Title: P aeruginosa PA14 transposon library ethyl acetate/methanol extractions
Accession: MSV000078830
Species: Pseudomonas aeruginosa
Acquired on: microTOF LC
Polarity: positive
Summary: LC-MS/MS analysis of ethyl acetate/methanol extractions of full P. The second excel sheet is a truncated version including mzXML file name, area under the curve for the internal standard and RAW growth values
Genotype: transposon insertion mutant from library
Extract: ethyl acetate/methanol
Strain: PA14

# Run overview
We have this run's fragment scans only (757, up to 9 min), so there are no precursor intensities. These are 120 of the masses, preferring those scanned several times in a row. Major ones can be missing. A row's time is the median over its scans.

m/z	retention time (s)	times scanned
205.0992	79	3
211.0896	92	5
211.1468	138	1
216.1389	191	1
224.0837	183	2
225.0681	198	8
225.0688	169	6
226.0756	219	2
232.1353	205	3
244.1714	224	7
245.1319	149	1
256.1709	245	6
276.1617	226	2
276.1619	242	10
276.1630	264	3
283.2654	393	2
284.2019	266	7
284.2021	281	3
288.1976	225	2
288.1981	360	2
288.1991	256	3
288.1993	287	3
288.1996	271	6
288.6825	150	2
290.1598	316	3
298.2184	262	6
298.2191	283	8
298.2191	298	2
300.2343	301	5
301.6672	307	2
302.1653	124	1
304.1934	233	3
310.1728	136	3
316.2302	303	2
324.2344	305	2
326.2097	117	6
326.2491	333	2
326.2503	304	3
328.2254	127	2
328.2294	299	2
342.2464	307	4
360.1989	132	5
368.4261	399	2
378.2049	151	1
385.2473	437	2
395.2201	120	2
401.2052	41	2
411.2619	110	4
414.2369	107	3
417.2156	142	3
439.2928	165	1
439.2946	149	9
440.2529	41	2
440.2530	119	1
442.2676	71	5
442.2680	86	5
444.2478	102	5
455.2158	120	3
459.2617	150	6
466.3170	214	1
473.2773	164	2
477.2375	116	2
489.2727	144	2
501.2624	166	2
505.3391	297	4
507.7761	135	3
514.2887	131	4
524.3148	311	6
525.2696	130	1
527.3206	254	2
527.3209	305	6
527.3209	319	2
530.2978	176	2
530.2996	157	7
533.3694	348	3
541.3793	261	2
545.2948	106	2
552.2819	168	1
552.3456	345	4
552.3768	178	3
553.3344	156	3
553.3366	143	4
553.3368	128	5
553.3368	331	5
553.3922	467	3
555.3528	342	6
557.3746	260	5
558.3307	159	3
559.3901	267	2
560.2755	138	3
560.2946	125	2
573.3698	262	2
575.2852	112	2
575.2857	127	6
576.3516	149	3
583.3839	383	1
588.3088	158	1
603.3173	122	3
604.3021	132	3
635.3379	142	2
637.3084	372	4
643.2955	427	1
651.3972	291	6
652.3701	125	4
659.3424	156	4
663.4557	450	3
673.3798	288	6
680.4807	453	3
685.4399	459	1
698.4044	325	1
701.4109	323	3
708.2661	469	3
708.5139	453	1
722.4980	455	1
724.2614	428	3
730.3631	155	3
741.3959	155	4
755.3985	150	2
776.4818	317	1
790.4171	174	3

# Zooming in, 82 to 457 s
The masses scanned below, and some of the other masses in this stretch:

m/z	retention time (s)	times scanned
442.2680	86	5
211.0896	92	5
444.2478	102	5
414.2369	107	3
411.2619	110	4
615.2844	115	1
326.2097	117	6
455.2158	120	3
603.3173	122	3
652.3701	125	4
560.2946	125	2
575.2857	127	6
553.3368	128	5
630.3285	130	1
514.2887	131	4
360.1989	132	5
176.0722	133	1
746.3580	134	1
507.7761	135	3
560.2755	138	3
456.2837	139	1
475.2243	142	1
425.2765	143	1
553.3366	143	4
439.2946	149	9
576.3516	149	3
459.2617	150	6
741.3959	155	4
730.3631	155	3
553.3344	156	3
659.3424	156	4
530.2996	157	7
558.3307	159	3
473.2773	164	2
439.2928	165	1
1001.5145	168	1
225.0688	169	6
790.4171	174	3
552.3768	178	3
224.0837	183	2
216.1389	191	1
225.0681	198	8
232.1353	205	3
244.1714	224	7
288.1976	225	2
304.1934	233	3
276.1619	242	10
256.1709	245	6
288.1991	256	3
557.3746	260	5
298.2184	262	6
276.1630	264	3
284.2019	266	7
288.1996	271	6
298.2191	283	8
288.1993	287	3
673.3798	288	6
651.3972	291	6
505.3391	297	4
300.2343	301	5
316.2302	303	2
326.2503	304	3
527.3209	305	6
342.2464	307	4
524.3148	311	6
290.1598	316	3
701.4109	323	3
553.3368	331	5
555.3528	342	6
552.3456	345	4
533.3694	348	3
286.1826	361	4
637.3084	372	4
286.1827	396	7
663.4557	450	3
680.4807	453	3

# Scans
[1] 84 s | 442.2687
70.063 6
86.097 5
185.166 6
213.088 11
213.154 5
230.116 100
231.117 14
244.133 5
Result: Ion C20H36N5O6+, likely [M+H]+ of C20H35N5O6; structure open. Confidence 0.93.
Assigned peaks: 86.097 = C5H12N+; 185.166 = C10H21N2O+; 213.088 = C9H13N2O4+
Chance of each structure for C20H35N5O6 [M+H]+: 0.08 CCC(C)C(N)C(=O)NC(C(=O)N1CCCC1C(=O)NC(CC(N)=O)C(=O)O)C(C)C (in silico); 0.04 CC(C)CC(N)C(=O)NC(C(=O)N1CCCC1C(=O)NC(CC(N)=O)C(=O)O)C(C)C (in silico); 0.88 none of these

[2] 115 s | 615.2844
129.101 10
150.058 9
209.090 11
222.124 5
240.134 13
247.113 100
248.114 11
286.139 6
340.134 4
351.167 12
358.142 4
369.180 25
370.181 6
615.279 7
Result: Ion C26H43N6O9S+, likely [M+H]+ of C26H42N6O9S; structure open. Confidence 0.97.
Assigned peaks: 150.058 = C5H12NO2S+; 222.124 = C11H16N3O2+; 240.134 = C11H18N3O3+; 615.279 = C26H43N6O9S+ (precursor)
Chance of each structure for C26H42N6O9S [M+H]+: 0.22 CSCCC(NC(=O)C1CCCN1C(=O)C(CCC(=O)O)NC(=O)C(CCCCN)NC(=O)C1CCC(=O)N1)C(=O)O (in silico); 0.78 none of these

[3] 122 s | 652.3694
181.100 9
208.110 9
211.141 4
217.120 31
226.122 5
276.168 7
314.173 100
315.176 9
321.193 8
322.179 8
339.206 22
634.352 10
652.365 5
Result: Ion C30H50N7O9+, likely [M+H]+ of C30H49N7O9; structure open. Confidence 0.90. Likely class: Polypeptides.
Assigned peaks: 181.100 = C14H13+; 211.141 = C6H19N4O4+; 226.122 = C15H16NO+; 634.352 = C30H48N7O8+ (loss of H2O); 652.365 = C30H50N7O9+ (precursor)
Chance of each structure for C30H49N7O9 [M+H]+: 0.13 CC(C)CC(NC(=O)C1CCCN1C(=O)C(N)CCC(N)=O)C(=O)N1CCCC1C(=O)N1CCCC1C(=O)NC(C(=O)O)C(C)O (in silico); 0.87 none of these

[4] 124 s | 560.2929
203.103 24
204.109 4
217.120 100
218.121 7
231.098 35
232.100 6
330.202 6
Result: Ion C24H42N5O10+, likely [M+H]+ of C24H41N5O10; structure open. Confidence 0.97.
Assigned peaks: 203.103 = C8H15N2O4+; 204.109 = C6H14N5O3+; 231.098 = C9H15N2O5+
Chance of each structure for C24H41N5O10 [M+H]+: 0.12 CCC(C)C(NC(=O)C(CCC(=O)O)NC(=O)C(N)C(C)O)C(=O)N1CCCC1C(=O)NC(C(=O)O)C(C)O (in silico); 0.07 CC(C)CC(NC(=O)C(CCC(=O)O)NC(=O)C(N)C(C)O)C(=O)N1CCCC1C(=O)NC(C(=O)O)C(C)O (in silico); 0.81 none of these

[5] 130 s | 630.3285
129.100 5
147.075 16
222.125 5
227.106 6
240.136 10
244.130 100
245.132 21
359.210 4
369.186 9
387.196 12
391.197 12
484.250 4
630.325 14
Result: Ion C30H44N7O8+, likely [M+H]+ of C30H43N7O8; structure open. Confidence 0.95. Likely class: Polypeptides.
Assigned peaks: 369.186 = C15H25N6O5+; 630.325 = C30H44N7O8+ (precursor)
Chance of each structure for C30H43N7O8 [M+H]+: 0.23 NCCCCC(NC(=O)C1CCC(=O)N1)C(=O)NC(Cc1ccccc1)C(=O)N1CCCC1C(=O)NC(CCC(N)=O)C(=O)O (in silico); 0.77 none of these

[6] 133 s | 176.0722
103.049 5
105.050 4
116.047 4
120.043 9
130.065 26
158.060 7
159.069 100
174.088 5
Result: Ion C10H10NO2+, likely [M+H]+ of C10H9NO2; structure open. Confidence 0.95.
Assigned peaks: 120.043 = C7H6NO+ (loss of C3H4O); 130.065 = C9H8N+ (loss of CH2O2); 158.060 = C10H8NO+ (loss of H2O)
Chance of each structure for C10H9NO2 [M+H]+: 0.17 Cc1cc(O)c2ccccc2[n+]1[O-] (in silico); 0.83 none of these

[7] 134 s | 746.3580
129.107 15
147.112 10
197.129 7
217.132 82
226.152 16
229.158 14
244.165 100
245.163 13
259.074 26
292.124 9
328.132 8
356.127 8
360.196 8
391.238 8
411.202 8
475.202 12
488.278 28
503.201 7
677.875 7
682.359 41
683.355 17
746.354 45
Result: Ion C35H52N7O9S+, likely [M+H]+ of C35H51N7O9S; structure open. Confidence 0.91. Likely class: Polypeptides.
Assigned peaks: 147.112 = C6H15N2O2+; 197.129 = C10H17N2O2+; 226.152 = C6H20N5O4+; 229.158 = C16H21O+; 244.165 = C11H22N3O3+; 746.354 = C35H52N7O9S+ (precursor)
Chance of each structure for C35H51N7O9S [M+H]+: 0.20 CS(=O)CCC(NC(=O)C1CCC(=O)N1)C(=O)N1CCCC1C(=O)NC(Cc1ccccc1)C(=O)N1CCCC1C(=O)NC(CCCCN)C(=O)O (in silico); 0.80 none of these

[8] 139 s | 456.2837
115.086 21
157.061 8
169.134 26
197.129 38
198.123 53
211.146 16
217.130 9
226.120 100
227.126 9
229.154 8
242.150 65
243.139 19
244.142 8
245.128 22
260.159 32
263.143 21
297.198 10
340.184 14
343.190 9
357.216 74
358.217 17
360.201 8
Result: Ion C21H38N5O6+, likely [M+H]+ of C21H37N5O6; structure open. Confidence 0.95.
Assigned peaks: 115.086 = C5H11N2O+; 157.061 = C6H9N2O3+; 169.134 = C9H17N2O+; 197.129 = C10H17N2O2+; 198.123 = C9H16N3O2+; 217.130 = C8H17N4O3+; 226.120 = C10H16N3O3+; 229.154 = C11H21N2O3+; 242.150 = C11H20N3O3+; 243.139 = C16H19O2+; 245.128 = C14H17N2O2+; 260.159 = C11H22N3O4+ (loss of C10H16N2O2); 297.198 = C19H25N2O+; 340.184 = C16H26N3O5+ (loss of C5H12N2O); 360.201 = C18H26N5O3+
Chance of each structure for C21H37N5O6 [M+H]+: 0.15 CC(C)CC(NC(=O)C(CCC(N)=O)NC(=O)C1CCCN1C(=O)C(N)C(C)C)C(=O)O (in silico); 0.05 CCC(C)C(NC(=O)C(CCC(N)=O)NC(=O)C1CCCN1C(=O)C(N)C(C)C)C(=O)O (in silico); 0.80 none of these

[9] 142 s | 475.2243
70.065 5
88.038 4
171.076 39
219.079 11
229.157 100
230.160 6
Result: Composition C20H35N4O7S+; not identified further. Confidence 1.00.
Assigned peaks: 70.065 = C4H8N+; 171.076 = C7H11N2O3+

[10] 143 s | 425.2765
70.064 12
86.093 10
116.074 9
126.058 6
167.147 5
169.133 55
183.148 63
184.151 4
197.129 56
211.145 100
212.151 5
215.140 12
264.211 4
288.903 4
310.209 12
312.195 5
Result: Ion C21H37N4O5+, likely [M+H]+ of C21H36N4O5; structure open. Confidence 0.97.
Assigned peaks: 70.064 = C4H8N+; 169.133 = C9H17N2O+; 183.148 = C10H19N2O+; 197.129 = C10H17N2O2+; 211.145 = C11H19N2O2+; 215.140 = C10H19N2O3+; 310.209 = C16H28N3O3+ (loss of C5H9NO2)
Chance of each structure for C21H36N4O5 [M+H]+: 0.14 CC(C)CC(N)C(=O)N1CCCC1C(=O)NC(C(=O)N1CCCC1C(=O)O)C(C)C (in silico); 0.04 CCC(C)C(N)C(=O)N1CCCC1C(=O)NC(C(=O)N1CCCC1C(=O)O)C(C)C (in silico); 0.82 none of these

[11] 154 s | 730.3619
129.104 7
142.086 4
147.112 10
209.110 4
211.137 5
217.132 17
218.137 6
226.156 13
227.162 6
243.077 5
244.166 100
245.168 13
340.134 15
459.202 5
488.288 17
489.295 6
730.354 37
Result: Ion C35H52N7O8S+, likely [M+H]+ of C35H51N7O8S; structure open. Confidence 0.90.
Assigned peaks: 142.086 = C7H12NO2+; 209.110 = C11H17N2S+; 217.132 = C13H17N2O+; 226.156 = C11H20N3O2+; 244.166 = C11H22N3O3+; 730.354 = C35H52N7O8S+ (precursor)
Chance of each structure for C35H51N7O8S [M+H]+: 0.23 CSCCC(NC(=O)C1CCC(=O)N1)C(=O)N1CCCC1C(=O)NC(Cc1ccccc1)C(=O)N1CCCC1C(=O)NC(CCCCN)C(=O)O (in silico); 0.77 none of these

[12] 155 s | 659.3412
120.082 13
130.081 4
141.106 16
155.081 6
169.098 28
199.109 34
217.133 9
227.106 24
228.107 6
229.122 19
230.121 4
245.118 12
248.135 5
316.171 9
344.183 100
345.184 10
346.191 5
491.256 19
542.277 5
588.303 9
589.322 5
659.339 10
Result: Ion C32H47N6O9+, likely [M+H]+ of C32H46N6O9; structure open. Confidence 0.95. Likely class: Carboxylic acids and derivatives.
Assigned peaks: 120.082 = C8H10N+; 155.081 = C7H11N2O2+; 169.098 = C8H13N2O2+; 199.109 = C9H15N2O3+; 217.133 = C13H17N2O+; 229.122 = C15H17O2+; 248.135 = C8H18N5O4+; 588.303 = C29H42N5O8+ (loss of C3H5NO); 589.322 = C30H45N4O8+ (loss of C2H2N2O); 659.339 = C32H47N6O9+ (precursor)
Chance of each structure for C32H46N6O9 [M+H]+: 0.23 CC(N)C(=O)N1CCCC1C(=O)NC(Cc1ccccc1)C(=O)N1CCCC1C(=O)NC(CCC(=O)O)C(=O)NC(C(=O)O)C(C)C (in silico); 0.77 none of these

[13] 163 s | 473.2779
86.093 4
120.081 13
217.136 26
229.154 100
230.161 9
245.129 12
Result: Composition C25H37N4O5+; not identified further. Confidence 1.00. Likely class: Polypeptides.
Assigned peaks: 120.081 = C8H10N+; 217.136 = C13H17N2O+; 229.154 = C11H21N2O3+; 245.129 = C14H17N2O2+

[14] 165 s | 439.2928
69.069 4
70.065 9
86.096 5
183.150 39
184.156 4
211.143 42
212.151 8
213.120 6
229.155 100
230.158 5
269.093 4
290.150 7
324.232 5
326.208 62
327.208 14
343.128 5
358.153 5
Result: Ion C22H39N4O5+, likely [M+H]+ of C22H38N4O5; structure open. Confidence 0.94. Likely class: Polypeptides.
Assigned peaks: 69.069 = C5H9+; 70.065 = C4H8N+; 86.096 = C5H12N+; 183.150 = C10H19N2O+; 211.143 = C11H19N2O2+; 213.120 = C5H17N4O5+; 229.155 = C11H21N2O3+
Chance of each structure for C22H38N4O5 [M+H]+: 0.09 CC(C)CC(N)C(=O)N1CCCC1C(=O)N1CCCC1C(=O)NC(CC(C)C)C(=O)O; 0.07 CCC(C)C(N)C(=O)N1CCCC1C(=O)N1CCCC1C(=O)NC(CC(C)C)C(=O)O (in silico); 0.04 CCC(C)C(NC(=O)C1CCCN1C(=O)C1CCCN1C(=O)C(N)CC(C)C)C(=O)O (in silico); 0.04 CCC(C)C(N)C(=O)N1CCCC1C(=O)N1CCCC1C(=O)NC(C(=O)O)C(C)CC (in silico); 0.76 none of these

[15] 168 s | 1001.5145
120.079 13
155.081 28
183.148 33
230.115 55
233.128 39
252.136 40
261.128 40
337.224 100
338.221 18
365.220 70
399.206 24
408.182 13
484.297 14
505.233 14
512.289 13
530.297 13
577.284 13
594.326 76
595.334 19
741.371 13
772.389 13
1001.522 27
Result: Ion C50H69N10O12+, likely [M+H]+ of C50H68N10O12; structure open. Confidence 0.95.
Assigned peaks: 120.079 = C8H10N+; 155.081 = C7H11N2O2+; 183.148 = C10H19N2O+
Chance of each structure for C50H68N10O12 [M+H]+: 0.48 CCC(C)C(NC(=O)C1CCCN1C(=O)CNC(=O)C1CCCN1C(=O)C(Cc1ccccc1)NC(=O)C1CCCN1C(=O)C(N)Cc1ccc(O)cc1)C(=O)N1CCCC1C(=O)NC(CC(N)=O)C(=O)O; 0.52 none of these

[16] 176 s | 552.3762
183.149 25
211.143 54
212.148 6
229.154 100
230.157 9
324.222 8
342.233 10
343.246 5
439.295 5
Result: Ion C28H50N5O6+, likely [M+H]+ of C28H49N5O6; structure open. Confidence 0.94.
Assigned peaks: 183.149 = C10H19N2O+; 211.143 = C11H19N2O2+; 229.154 = C11H21N2O3+; 324.222 = C12H30N5O5+; 342.233 = C12H32N5O6+
Chance of each structure for C28H49N5O6 [M+H]+: 0.33 CC(C)CC(N)C(=O)N1CCCC1C(=O)NC(CC(C)C)C(=O)N1CCCC1C(=O)NC(CC(C)C)C(=O)O; 0.10 CCC(C)C(N)C(=O)N1CCCC1C(=O)NC(C(=O)N1CCCC1C(=O)NC(C(=O)O)C(C)CC)C(C)CC (in silico); 0.57 none of these

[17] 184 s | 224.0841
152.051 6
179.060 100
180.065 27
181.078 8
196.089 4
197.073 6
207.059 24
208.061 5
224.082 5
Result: Best structure, with high confidence: phenazine-1-carboxamide, NC(=O)c1cccc2nc3ccccc3nc12 (C13H9N3O, [M+H]+). Confidence 0.94.
Assigned peaks: 179.060 = C12H7N2+ (loss of CH3NO); 181.078 = C12H9N2+ (loss of HNCO); 196.089 = C12H10N3+ (loss of CO); 224.082 = C13H10N3O+ (precursor)
Chance of each structure for C13H9N3O [M+H]+: 0.94 phenazine-1-carboxamide, NC(=O)c1cccc2nc3ccccc3nc12; 0.06 none of these

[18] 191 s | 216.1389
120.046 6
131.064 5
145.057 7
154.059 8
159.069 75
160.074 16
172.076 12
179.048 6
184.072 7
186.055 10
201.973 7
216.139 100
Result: Composition C14H18NO+; not identified further. Confidence 0.99.
Assigned peaks: 120.046 = C7H6NO+ (loss of C7H12); 172.076 = C11H10NO+ (loss of C3H8); 216.139 = C14H18NO+ (precursor)
Chance of each structure for C14H17NO [M+H]+: 0.14 Pseudane V, CCCCCc1cc(=O)c2ccccc2[nH]1; 0.86 none of these

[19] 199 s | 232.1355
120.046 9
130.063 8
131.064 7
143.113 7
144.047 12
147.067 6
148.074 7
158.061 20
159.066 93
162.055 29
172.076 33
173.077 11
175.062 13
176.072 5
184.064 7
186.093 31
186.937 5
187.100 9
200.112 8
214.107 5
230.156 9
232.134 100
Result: Ion C14H18NO2+, likely [M+H]+ of C14H17NO2; structure open. Confidence 0.96. Likely class: Quinolines and derivatives.
Assigned peaks: 148.074 = C9H10NO+ (loss of C5H8O); 158.061 = C10H8NO+ (loss of C4H10O); 162.055 = C9H8NO2+ (loss of C5H10); 172.076 = C11H10NO+ (loss of C3H8O); 176.072 = C10H10NO2+ (loss of C4H8); 186.093 = C12H12NO+ (loss of C2H6O); 232.134 = C14H18NO2+ (precursor)
Chance of each structure for C14H17NO2 [M+H]+: 0.50 1-hydroxy-2-pentylquinolin-4-one, CCCCCc1cc(=O)c2ccccc2n1O; 0.50 none of these

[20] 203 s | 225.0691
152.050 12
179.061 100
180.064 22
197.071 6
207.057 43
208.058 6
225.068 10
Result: Best structure, with high confidence: phenazine-1-carboxylic acid, O=C(O)c1cccc2nc3ccccc3nc12 (C13H8N2O2, [M+H]+). Confidence 0.96. Likely class: Diazanaphthalenes.
Assigned peaks: 152.050 = C11H6N+ (loss of C2H3NO2); 179.061 = C12H7N2+ (loss of CH2O2); 197.071 = C12H9N2O+ (loss of CO); 207.057 = C13H7N2O+ (loss of H2O); 225.068 = C13H9N2O2+ (precursor)
Chance of each structure for C13H8N2O2 [M+H]+: 0.96 phenazine-1-carboxylic acid, O=C(O)c1cccc2nc3ccccc3nc12; 0.04 none of these

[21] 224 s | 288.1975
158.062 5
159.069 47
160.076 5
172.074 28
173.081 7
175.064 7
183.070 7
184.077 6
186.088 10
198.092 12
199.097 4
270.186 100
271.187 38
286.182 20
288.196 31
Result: Composition C18H26NO2+; not identified further. Confidence 1.00.
Assigned peaks: 160.076 = C10H10NO+ (loss of C8H16O); 270.186 = C18H24NO+ (loss of H2O); 288.196 = C18H26NO2+ (precursor)

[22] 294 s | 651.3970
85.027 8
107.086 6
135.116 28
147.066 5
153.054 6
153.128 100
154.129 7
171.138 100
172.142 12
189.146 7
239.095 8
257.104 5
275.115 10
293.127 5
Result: Composition C32H59O13+; not identified further. Confidence 1.00. Likely class: Fatty Acyls.
Assigned peaks: 85.027 = C4H5O2+; 107.086 = C8H11+; 135.116 = C10H15+; 147.066 = C6H11O4+; 153.054 = C8H9O3+; 153.128 = C10H17O+; 171.138 = C10H19O2+; 257.104 = C12H17O6+; 275.115 = C12H19O7+

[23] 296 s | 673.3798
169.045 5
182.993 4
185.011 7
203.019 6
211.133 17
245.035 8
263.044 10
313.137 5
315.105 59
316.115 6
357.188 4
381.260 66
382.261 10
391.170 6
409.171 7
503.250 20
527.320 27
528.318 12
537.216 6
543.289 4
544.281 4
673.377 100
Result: Tentatively Rha-Rha-C10-C10, CCCCCCCC(CC(=O)O)OC(=O)CC(CCCCCCC)OC1OC(C)C(O)C(O)C1OC1OC(C)C(O)C(O)C1O or a related isomer (C32H58O13, [M+Na]+). Confidence 0.63. Likely class: Fatty Acyls.
Assigned peaks: 169.045 = C6H10NaO4+; 203.019 = C7H7O7+; 211.133 = C12H19O3+; 673.377 = C32H58NaO13+ (precursor)

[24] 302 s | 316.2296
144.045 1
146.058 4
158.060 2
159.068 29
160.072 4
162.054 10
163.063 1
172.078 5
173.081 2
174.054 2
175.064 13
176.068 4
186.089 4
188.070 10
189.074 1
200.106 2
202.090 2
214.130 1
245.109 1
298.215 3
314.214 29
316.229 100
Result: Ion C20H30NO2+, likely [M+H]+ of C20H29NO2; structure open. Confidence 0.98. Likely class: Quinolines and derivatives.
Assigned peaks: 144.045 = C9H6NO+ (loss of C11H24O); 158.060 = C10H8NO+ (loss of C10H22O); 162.054 = C9H8NO2+ (loss of C11H22); 172.078 = C11H10NO+ (loss of C9H20O); 174.054 = C10H8NO2+ (loss of C10H22); 186.089 = C12H12NO+ (loss of C8H18O); 188.070 = C11H10NO2+ (loss of C9H20); 200.106 = C13H14NO+ (loss of C7H16O); 298.215 = C20H28NO+ (loss of H2O); 316.229 = C20H30NO2+ (precursor)
Chance of each structure for C20H29NO2 [M+H]+: 0.46 1-hydroxy-2-undecylquinolin-4-one, CCCCCCCCCCCc1cc(=O)c2ccccc2n1O; 0.06 3-hydroxy-2-undecyl-1H-quinolin-4-one, CCCCCCCCCCCc1[nH]c2ccccc2c(=O)c1O; 0.04 2-decyl-1-hydroxy-3-methylquinolin-4-one, CCCCCCCCCCc1c(C)c(=O)c2ccccc2n1O; 0.44 none of these

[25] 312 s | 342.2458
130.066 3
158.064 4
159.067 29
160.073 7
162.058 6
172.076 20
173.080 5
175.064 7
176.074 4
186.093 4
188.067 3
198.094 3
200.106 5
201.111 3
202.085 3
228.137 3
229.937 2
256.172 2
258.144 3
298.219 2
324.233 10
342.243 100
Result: Ion C22H32NO2+, likely [M+H]+ of C22H31NO2; structure open. Confidence 0.94. Likely class: Quinolines and derivatives.
Assigned peaks: 130.066 = C9H8N+; 172.076 = C11H10NO+ (loss of C11H22O); 186.093 = C12H12NO+ (loss of C10H20O); 200.106 = C13H14NO+ (loss of C9H18O); 202.085 = C12H12NO2+ (loss of C10H20); 228.137 = C15H18NO+ (loss of C7H14O); 256.172 = C17H22NO+ (loss of C5H10O); 298.219 = C20H28NO+ (loss of C2H4O); 324.233 = C22H30NO+ (loss of H2O); 342.243 = C22H32NO2+ (precursor)

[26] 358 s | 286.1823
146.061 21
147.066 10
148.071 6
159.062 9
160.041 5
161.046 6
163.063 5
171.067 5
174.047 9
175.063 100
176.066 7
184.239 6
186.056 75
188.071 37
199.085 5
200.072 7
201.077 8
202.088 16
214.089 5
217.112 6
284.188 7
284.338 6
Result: Ion C18H24NO2+, likely [M+H]+ of C18H23NO2; structure open. Confidence 0.92. Likely class: Quinolines and derivatives.
Assigned peaks: 146.061 = C9H8NO+ (loss of C9H16O); 186.056 = C11H8NO2+ (loss of C7H16); 188.071 = C11H10NO2+ (loss of C7H14); 200.072 = C12H10NO2+ (loss of C6H14); 202.088 = C12H12NO2+ (loss of C6H12); 214.089 = C13H12NO2+ (loss of C5H12)

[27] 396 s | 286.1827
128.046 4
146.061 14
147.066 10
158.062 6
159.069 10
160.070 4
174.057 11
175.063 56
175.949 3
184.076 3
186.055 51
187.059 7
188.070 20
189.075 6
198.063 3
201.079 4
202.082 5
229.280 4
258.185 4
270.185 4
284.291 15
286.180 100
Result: Ion C18H24NO2+, likely [M+H]+ of C18H23NO2; structure open. Confidence 0.91. Likely class: Quinolines and derivatives.
Assigned peaks: 146.061 = C9H8NO+ (loss of C9H16O); 158.062 = C10H8NO+ (loss of C8H16O); 174.057 = C10H8NO2+ (loss of C8H16); 184.076 = C12H10NO+ (loss of C6H14O); 186.055 = C11H8NO2+ (loss of C7H16); 188.070 = C11H10NO2+ (loss of C7H14); 258.185 = C17H24NO+ (loss of CO); 286.180 = C18H24NO2+ (precursor)

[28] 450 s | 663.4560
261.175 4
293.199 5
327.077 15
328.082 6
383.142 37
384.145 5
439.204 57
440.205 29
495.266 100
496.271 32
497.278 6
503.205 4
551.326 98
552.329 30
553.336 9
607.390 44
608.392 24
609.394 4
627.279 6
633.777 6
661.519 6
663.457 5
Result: Likely Tris(2,4-di-tert-butylphenyl)phosphate, CC(C)(C)c1ccc(OP(=O)(Oc2ccc(C(C)(C)C)cc2C(C)(C)C)Oc2ccc(C(C)(C)C)cc2C(C)(C)C)c(C(C)(C)C)c1 (C42H63O4P, [M+H]+). Confidence 0.83. Likely class: Organic phosphoric acids and derivatives.
Assigned peaks: 383.142 = C22H24O4P+; 439.204 = C26H32O4P+; 495.266 = C30H40O4P+ (loss of C12H24); 497.278 = C30H42O4P+ (loss of C12H22); 551.326 = C34H48O4P+ (loss of C8H16); 607.390 = C38H56O4P+ (loss of C4H8); 663.457 = C42H64O4P+ (precursor)
Chance of each structure for C42H63O4P [M+H]+: 0.83 Tris(2,4-di-tert-butylphenyl)phosphate, CC(C)(C)c1ccc(OP(=O)(Oc2ccc(C(C)(C)C)cc2C(C)(C)C)Oc2ccc(C(C)(C)C)cc2C(C)(C)C)c(C(C)(C)C)c1; 0.17 none of these

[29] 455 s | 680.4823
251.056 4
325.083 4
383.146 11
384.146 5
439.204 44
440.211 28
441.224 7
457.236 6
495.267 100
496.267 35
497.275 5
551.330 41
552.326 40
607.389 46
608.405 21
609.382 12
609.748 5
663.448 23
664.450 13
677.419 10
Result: Appears at about the same time as scan 28, and together they fit one molecule, C42H63O4P, as [M+H]+ there and [M+NH4]+ here. So this ion is probably C42H67NO4P+.
Assigned peaks: 439.204 = C26H32O4P+; 441.224 = C26H34O4P+; 495.267 = C30H40O4P+ (loss of C12H27N); 496.267 = C29H39NO4P+ (loss of C13H28); 551.330 = C34H48O4P+ (loss of C8H19N); 552.326 = C33H47NO4P+ (loss of C9H20); 607.389 = C38H56O4P+ (loss of C4H11N); 663.448 = C42H64O4P+ (loss of NH3); 664.450 = C41H63NO4P+ (loss of CH4)

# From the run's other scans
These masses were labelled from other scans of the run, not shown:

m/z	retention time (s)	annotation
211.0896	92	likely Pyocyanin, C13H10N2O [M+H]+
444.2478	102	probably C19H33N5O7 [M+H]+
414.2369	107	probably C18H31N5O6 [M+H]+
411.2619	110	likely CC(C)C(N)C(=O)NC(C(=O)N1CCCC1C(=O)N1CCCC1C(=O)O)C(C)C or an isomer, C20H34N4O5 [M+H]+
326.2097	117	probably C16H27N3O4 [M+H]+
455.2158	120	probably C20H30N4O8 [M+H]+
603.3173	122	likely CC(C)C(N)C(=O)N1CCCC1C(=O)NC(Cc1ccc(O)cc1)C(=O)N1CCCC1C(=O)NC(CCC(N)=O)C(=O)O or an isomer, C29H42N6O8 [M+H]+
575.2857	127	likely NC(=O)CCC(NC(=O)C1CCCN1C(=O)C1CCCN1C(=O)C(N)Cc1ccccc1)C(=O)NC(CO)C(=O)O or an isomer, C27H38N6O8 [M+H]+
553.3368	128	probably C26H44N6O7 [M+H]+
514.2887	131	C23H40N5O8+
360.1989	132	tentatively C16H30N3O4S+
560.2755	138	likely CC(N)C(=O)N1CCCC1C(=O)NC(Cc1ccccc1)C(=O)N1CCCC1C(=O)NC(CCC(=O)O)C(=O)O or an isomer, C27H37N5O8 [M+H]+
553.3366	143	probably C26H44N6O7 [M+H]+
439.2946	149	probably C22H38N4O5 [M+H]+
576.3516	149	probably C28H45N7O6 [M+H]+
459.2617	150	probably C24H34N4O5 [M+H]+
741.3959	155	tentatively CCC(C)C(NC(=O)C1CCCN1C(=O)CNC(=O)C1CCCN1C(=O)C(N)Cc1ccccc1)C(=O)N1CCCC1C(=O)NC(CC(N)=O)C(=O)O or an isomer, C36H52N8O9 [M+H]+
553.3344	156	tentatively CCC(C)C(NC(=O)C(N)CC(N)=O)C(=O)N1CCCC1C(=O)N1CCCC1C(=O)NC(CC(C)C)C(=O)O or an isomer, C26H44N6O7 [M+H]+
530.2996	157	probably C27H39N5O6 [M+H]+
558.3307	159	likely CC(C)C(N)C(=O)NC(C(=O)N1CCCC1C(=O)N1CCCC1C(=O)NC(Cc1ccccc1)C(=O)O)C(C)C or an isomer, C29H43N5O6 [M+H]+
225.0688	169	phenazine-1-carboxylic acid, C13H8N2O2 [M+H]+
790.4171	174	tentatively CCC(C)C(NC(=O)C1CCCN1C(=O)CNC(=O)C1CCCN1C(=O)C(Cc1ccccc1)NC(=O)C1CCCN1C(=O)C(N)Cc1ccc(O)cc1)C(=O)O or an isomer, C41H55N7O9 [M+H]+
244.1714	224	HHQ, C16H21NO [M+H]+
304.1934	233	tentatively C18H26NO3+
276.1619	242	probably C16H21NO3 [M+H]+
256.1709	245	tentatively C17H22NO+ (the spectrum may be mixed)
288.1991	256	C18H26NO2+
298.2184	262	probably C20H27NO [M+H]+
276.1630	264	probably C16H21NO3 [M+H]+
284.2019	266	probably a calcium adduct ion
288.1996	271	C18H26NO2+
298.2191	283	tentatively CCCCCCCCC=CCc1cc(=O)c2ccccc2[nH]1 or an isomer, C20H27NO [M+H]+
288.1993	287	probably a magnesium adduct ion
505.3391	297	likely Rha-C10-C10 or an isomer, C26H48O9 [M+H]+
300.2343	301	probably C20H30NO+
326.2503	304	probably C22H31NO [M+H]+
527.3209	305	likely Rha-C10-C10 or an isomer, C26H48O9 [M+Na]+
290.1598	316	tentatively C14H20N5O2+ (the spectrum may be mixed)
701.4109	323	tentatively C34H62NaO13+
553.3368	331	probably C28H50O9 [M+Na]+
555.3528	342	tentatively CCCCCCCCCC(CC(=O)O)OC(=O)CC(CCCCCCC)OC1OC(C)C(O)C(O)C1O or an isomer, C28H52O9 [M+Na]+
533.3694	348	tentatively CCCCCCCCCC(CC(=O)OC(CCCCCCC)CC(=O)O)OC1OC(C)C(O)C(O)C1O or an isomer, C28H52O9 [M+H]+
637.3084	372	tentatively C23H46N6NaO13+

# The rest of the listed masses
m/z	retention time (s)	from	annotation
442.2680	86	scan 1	probably C20H35N5O6 [M+H]+
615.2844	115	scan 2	probably C26H42N6O9S [M+H]+
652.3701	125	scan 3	probably C30H49N7O9 [M+H]+
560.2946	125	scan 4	probably C24H41N5O10 [M+H]+
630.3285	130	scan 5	probably C30H43N7O8 [M+H]+
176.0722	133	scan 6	probably C10H9NO2 [M+H]+
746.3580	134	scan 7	probably C35H51N7O9S [M+H]+
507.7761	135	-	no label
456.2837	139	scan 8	probably C21H37N5O6 [M+H]+
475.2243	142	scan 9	C20H35N4O7S+
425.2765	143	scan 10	probably C21H36N4O5 [M+H]+
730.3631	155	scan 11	probably C35H51N7O8S [M+H]+
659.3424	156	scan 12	probably C32H46N6O9 [M+H]+
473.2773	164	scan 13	C25H37N4O5+
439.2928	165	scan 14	probably C22H38N4O5 [M+H]+
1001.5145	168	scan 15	probably C50H68N10O12 [M+H]+
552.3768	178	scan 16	probably C28H49N5O6 [M+H]+
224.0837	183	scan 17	phenazine-1-carboxamide, C13H9N3O [M+H]+
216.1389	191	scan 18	C14H18NO+
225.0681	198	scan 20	phenazine-1-carboxylic acid, C13H8N2O2 [M+H]+
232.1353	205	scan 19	probably C14H17NO2 [M+H]+
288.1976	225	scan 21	C18H26NO2+
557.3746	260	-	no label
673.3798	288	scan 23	tentatively Rha-Rha-C10-C10 or an isomer, C32H58O13 [M+Na]+
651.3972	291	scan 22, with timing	probably [M+H]+ of the molecule that gives 673.3798 (tentatively Rha-Rha-C10-C10 or an isomer)
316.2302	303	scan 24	probably C20H29NO2 [M+H]+
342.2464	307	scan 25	probably C22H31NO2 [M+H]+
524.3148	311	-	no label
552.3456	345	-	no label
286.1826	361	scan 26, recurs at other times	probably C18H23NO2 [M+H]+ (perhaps background, or a peak's tail)
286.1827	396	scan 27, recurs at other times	probably C18H23NO2 [M+H]+ (perhaps background, or a peak's tail)
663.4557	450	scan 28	likely Tris(2,4-di-tert-butylphenyl)phosphate, C42H63O4P [M+H]+, usually a lab contaminant
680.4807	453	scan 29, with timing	probably [M+NH4]+ of the molecule that gives 663.4557 (likely Tris(2,4-di-tert-butylphenyl)phosphate), usually a lab contaminant

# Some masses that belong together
- At 288 s, 2 masses probably come from one molecule, tentatively Rha-Rha-C10-C10 or an isomer (C32H58O13): 673.3798 [M+Na]+ and 651.3972 [M+H]+.
- At 450 s, 2 masses probably come from one molecule, likely Tris(2,4-di-tert-butylphenyl)phosphate (C42H63O4P), usually a lab contaminant: 663.4557 [M+H]+ and 680.4807 [M+NH4]+.